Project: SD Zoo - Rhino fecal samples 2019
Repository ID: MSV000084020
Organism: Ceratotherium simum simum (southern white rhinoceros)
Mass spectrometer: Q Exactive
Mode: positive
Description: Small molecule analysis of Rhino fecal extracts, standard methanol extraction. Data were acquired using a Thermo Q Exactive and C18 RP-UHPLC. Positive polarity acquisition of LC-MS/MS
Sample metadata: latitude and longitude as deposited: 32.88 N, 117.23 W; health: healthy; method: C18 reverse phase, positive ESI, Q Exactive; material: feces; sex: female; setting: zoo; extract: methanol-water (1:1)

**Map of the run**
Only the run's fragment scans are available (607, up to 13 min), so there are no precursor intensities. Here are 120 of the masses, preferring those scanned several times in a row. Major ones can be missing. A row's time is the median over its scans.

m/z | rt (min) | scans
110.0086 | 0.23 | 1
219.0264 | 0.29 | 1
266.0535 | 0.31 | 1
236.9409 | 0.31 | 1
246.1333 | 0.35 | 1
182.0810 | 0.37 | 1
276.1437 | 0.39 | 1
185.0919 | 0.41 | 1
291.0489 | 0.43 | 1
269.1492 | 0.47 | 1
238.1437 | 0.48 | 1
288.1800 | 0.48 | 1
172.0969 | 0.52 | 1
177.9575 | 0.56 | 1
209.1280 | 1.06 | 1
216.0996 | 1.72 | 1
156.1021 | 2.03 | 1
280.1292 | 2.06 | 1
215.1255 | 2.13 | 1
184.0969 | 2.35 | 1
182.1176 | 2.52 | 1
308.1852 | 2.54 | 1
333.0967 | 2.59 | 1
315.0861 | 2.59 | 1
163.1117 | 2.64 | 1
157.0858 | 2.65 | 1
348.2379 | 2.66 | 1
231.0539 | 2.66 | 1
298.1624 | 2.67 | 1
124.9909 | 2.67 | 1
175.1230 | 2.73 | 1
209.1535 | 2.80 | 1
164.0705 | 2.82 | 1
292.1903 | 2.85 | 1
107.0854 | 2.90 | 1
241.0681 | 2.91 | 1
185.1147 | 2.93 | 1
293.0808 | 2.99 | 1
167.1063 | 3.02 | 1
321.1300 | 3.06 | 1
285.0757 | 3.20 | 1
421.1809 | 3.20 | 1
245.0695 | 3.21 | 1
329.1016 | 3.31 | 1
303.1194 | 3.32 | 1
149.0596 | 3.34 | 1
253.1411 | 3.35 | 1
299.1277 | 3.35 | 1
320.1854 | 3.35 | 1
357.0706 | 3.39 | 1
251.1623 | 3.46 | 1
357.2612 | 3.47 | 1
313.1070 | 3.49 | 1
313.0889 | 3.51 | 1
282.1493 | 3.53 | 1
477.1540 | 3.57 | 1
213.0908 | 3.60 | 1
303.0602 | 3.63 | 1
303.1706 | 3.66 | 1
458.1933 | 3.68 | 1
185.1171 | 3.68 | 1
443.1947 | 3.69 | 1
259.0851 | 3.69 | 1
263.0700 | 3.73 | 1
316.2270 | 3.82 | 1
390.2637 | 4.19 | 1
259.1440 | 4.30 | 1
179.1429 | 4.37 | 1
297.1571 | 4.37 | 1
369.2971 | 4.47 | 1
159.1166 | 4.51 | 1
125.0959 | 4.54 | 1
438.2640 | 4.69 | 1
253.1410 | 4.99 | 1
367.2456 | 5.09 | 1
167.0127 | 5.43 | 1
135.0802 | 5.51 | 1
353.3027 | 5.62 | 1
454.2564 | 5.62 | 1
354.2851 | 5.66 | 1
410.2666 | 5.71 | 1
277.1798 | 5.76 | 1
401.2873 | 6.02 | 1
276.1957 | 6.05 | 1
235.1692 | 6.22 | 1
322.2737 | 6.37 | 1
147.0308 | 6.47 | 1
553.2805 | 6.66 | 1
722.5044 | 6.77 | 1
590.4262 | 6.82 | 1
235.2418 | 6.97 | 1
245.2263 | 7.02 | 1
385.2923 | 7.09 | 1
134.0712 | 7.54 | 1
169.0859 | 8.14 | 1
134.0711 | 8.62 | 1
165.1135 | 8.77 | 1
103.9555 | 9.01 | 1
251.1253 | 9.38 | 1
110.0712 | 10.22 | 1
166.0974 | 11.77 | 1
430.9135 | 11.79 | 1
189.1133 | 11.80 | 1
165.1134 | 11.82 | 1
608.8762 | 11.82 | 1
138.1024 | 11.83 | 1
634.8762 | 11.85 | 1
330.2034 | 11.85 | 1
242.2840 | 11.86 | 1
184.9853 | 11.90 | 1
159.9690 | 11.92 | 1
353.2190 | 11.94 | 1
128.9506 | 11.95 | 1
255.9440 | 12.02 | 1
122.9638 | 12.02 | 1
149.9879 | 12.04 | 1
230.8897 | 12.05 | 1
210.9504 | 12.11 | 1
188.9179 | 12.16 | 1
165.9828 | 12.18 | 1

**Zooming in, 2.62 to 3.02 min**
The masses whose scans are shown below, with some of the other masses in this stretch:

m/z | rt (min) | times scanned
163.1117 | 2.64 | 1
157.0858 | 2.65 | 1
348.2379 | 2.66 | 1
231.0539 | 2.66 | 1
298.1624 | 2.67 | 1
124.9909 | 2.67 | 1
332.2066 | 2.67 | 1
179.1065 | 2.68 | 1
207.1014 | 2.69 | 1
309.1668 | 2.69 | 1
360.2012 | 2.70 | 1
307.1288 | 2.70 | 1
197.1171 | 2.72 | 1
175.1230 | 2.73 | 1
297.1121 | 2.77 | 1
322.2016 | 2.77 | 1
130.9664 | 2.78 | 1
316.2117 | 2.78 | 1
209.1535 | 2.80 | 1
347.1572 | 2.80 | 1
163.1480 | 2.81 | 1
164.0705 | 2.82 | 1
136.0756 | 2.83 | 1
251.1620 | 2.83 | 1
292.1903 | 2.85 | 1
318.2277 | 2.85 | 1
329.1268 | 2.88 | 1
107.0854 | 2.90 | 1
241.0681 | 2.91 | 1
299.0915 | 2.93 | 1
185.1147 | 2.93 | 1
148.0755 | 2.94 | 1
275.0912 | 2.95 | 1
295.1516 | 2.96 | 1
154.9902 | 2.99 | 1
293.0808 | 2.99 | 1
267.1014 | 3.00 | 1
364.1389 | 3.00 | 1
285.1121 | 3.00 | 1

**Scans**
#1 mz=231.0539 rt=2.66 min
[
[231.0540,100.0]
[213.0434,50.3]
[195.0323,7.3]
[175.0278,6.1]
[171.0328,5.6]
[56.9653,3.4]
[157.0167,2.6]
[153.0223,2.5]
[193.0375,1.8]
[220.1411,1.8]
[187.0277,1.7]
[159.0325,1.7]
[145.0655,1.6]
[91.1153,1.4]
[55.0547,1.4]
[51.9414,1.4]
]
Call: Reads as metal adduct ion.

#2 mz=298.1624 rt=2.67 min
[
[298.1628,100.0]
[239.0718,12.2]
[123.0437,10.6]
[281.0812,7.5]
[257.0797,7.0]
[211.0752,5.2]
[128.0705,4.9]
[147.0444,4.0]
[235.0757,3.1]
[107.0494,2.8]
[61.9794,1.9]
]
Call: Fragments with one fitting formula: 128.0705 C6H10NO2+. No formula scored well. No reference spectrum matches.

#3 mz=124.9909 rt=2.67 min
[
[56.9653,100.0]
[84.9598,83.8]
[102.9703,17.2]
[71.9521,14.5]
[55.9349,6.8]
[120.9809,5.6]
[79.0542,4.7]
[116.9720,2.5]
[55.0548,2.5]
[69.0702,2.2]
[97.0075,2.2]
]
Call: Reads as inorganic or metal-containing ion.

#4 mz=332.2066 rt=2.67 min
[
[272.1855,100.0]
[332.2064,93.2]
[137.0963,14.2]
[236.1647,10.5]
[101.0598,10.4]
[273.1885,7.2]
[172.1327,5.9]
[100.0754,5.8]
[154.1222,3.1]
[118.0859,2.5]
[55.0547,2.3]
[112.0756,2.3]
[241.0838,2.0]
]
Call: Likely formula C16H29NO6 ([M+H]+, ion C16H30NO6+).
Peak assignments:
- 332.2064 = C16H30NO6+ precursor
- 272.1855 = C14H26NO4+ (loss of C2H4O2)
- 236.1647 = C14H22NO2+
- 172.1327 = C9H18NO2+ (loss of C7H12O4)
- 137.0963 = C9H13O+ (loss of C7H17NO5)
- 101.0598 = C5H9O2+
- 100.0754 = C5H10NO+

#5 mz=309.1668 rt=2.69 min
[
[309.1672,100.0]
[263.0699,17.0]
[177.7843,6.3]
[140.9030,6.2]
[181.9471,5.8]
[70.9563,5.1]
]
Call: Composition C15H26NaO5+; not identified further. This ion alone may not settle the call.

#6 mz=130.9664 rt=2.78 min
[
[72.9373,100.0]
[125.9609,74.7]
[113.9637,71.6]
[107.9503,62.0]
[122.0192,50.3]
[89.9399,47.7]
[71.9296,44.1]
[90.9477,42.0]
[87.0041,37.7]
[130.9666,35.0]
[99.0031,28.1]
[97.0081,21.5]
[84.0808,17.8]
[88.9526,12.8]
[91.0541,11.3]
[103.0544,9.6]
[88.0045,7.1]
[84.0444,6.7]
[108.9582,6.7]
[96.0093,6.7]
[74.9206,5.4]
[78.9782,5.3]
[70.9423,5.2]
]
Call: Reads as iron adduct ion (FeC2H5NO2+).

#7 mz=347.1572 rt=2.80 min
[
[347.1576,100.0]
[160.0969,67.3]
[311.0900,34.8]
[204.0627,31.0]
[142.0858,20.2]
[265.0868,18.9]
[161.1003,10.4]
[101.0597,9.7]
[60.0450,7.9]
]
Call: Tentative composition C16H24N2NaO5+. This ion alone may not settle the call.
Peak assignments:
- 347.1576 = C16H24N2NaO5+ precursor
- 204.0627 = C9H11NNaO3+ (loss of C7H13NO2)
- 160.0969 = C7H14NO3+ (loss of C9H10NNaO2)
- 142.0858 = C7H12NO2+
- 101.0597 = C5H9O2+
- 60.0450 = C2H6NO+

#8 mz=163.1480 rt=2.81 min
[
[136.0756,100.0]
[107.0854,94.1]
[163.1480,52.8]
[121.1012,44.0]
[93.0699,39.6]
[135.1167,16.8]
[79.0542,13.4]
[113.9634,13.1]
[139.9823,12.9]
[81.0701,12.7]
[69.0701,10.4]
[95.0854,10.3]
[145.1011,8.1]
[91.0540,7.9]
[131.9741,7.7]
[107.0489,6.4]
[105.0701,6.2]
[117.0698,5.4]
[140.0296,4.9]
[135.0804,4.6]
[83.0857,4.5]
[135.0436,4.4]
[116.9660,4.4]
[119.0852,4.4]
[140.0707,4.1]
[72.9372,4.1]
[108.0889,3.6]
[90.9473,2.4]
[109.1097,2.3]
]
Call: Composition C12H19+; not identified further.
Peak assignments:
- 163.1480 = C12H19+ precursor
- 135.1167 = C10H15+ (loss of C2H4)
- 121.1012 = C9H13+ (loss of C3H6)
- 119.0852 = C9H11+ (loss of C3H8)
- 107.0854 = C8H11+ (loss of C4H8)
- 105.0701 = C8H9+ (loss of C4H10)
- 95.0854 = C7H11+ (loss of C5H8)
- 93.0699 = C7H9+ (loss of C5H10)
- 91.0540 = C7H7+ (loss of C5H12)
- 83.0857 = C6H11+ (loss of C6H8)
- 81.0701 = C6H9+ (loss of C6H10)
- 79.0542 = C6H7+ (loss of C6H12)
- 69.0701 = C5H9+ (loss of C7H10)

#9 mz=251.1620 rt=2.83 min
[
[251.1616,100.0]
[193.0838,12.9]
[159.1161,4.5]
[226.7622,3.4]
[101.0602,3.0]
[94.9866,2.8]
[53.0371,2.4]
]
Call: Likely formula C13H24O3 ([M+Na]+, ion C13H24NaO3+). A better scan would help confirm this.
Peak assignments:
- 251.1616 = C13H24NaO3+ precursor
- 193.0838 = C9H14NaO3+ (loss of C4H10)
- 159.1161 = C12H15+
- 101.0602 = C5H9O2+ (loss of C8H15NaO)
Candidates for C13H24O3 [M+Na]+, with the chance of each:
- menthyl lactate, CC1CCC(C(C)C)C(OC(=O)C(C)O)C1 0.24
- none of these 0.76

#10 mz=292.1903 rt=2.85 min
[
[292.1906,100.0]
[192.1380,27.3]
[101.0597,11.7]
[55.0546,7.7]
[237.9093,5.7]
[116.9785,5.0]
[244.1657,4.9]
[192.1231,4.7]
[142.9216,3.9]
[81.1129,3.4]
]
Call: Likely formula C17H25NO3 ([M+H]+, ion C17H26NO3+). A better scan would help confirm this.
Peak assignments:
- 292.1906 = C17H26NO3+ precursor
- 192.1380 = C12H18NO+ (loss of C5H8O2)
- 101.0597 = C5H9O2+ (loss of C12H17NO)
- 55.0546 = C4H7+

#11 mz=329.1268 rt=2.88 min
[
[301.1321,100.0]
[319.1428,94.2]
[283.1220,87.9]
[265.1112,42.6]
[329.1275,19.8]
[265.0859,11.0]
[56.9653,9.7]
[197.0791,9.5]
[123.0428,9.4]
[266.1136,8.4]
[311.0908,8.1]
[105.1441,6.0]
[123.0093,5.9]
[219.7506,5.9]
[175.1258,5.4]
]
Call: Losses from the precursor: CO to 301.1321, CH2O2 to 283.1220, CH2O2 + H2O to 265.1112. No formula scored well. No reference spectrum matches.

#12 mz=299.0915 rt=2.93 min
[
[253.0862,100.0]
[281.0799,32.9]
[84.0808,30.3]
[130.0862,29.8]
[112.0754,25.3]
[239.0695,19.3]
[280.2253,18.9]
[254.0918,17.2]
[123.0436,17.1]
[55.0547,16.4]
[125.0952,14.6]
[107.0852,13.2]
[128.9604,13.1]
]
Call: Losses from the precursor: H2O to 281.0799, CH2O2 to 253.0862, C2H4O2 to 239.0695. Fragments with one fitting formula: 130.0862 C6H12NO2+, 123.0436 C7H7O2+, 112.0754 C6H10NO+, 84.0808 C5H10N+. Commonly read as 84.0808 (lysine or pipecolate immonium), though other structures fit. No formula scored well. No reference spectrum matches.

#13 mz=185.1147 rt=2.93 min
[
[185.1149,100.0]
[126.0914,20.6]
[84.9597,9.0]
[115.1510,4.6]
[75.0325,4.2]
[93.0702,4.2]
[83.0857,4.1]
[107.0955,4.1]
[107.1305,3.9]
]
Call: Tentative composition C8H18NaO3+. This ion alone may not settle the call.

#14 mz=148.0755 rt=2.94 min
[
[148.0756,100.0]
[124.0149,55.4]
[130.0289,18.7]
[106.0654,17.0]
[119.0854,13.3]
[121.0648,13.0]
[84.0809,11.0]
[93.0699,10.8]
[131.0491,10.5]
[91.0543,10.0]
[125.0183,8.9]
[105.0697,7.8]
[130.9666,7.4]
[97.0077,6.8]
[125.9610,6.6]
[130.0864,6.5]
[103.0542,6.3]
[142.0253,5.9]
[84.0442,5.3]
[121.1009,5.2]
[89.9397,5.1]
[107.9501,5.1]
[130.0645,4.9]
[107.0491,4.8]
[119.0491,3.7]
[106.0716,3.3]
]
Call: Composition C9H10NO+; not identified further.

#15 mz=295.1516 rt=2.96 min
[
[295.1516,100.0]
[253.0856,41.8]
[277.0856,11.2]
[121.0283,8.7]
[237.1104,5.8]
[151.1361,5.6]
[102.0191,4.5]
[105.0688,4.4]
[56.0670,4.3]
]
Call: Tentative composition C14H24NaO5+. A better scan would help confirm this.

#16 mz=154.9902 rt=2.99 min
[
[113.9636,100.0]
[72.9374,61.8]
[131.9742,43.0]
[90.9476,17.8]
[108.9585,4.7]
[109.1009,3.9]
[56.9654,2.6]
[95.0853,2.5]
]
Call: Reads as inorganic or metal-containing ion.

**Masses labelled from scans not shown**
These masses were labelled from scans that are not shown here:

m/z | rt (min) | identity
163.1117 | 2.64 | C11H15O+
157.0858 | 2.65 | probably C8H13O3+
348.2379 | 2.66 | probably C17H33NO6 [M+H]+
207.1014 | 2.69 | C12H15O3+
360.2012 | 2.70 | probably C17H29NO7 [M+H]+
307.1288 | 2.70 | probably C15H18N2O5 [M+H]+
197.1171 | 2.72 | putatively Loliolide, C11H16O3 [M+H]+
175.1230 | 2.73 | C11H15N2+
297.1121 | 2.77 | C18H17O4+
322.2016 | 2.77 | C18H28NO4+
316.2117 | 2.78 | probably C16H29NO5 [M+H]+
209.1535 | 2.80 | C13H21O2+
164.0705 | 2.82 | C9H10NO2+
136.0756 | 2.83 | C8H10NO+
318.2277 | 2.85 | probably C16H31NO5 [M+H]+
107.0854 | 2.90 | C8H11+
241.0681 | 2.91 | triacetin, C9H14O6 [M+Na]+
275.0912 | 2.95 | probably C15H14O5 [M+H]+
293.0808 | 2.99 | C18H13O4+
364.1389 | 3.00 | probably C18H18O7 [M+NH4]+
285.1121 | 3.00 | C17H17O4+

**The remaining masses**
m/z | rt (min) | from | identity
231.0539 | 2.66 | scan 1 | probably a metal adduct ion
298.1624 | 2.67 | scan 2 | unassigned
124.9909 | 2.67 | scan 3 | probably an inorganic or metal-containing ion
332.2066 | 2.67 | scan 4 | probably C16H29NO6 [M+H]+
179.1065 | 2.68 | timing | probably [M+H-H2O]+ of the molecule that gives 197.1171 (putatively Loliolide)
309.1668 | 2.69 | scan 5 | probably C15H26NaO5+
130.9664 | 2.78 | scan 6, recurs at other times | probably an iron adduct ion (perhaps background, or a peak's tail)
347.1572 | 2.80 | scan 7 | tentatively C16H24N2NaO5+
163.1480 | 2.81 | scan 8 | C12H19+
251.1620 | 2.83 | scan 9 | probably C13H24O3 [M+Na]+
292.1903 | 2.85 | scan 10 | probably C17H25NO3 [M+H]+
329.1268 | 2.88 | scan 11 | unassigned
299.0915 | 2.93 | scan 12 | unassigned
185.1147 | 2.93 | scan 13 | tentatively C8H18NaO3+
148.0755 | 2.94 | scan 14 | probably C9H10NO+
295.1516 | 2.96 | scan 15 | tentatively C14H24NaO5+
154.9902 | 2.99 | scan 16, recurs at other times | probably an inorganic or metal-containing ion (perhaps background, or a peak's tail)
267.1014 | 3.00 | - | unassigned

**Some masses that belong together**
- At 2.72 min, 2 masses probably come from one molecule, putatively Loliolide (C11H16O3): 197.1171 [M+H]+ and 179.1065 [M+H-H2O]+.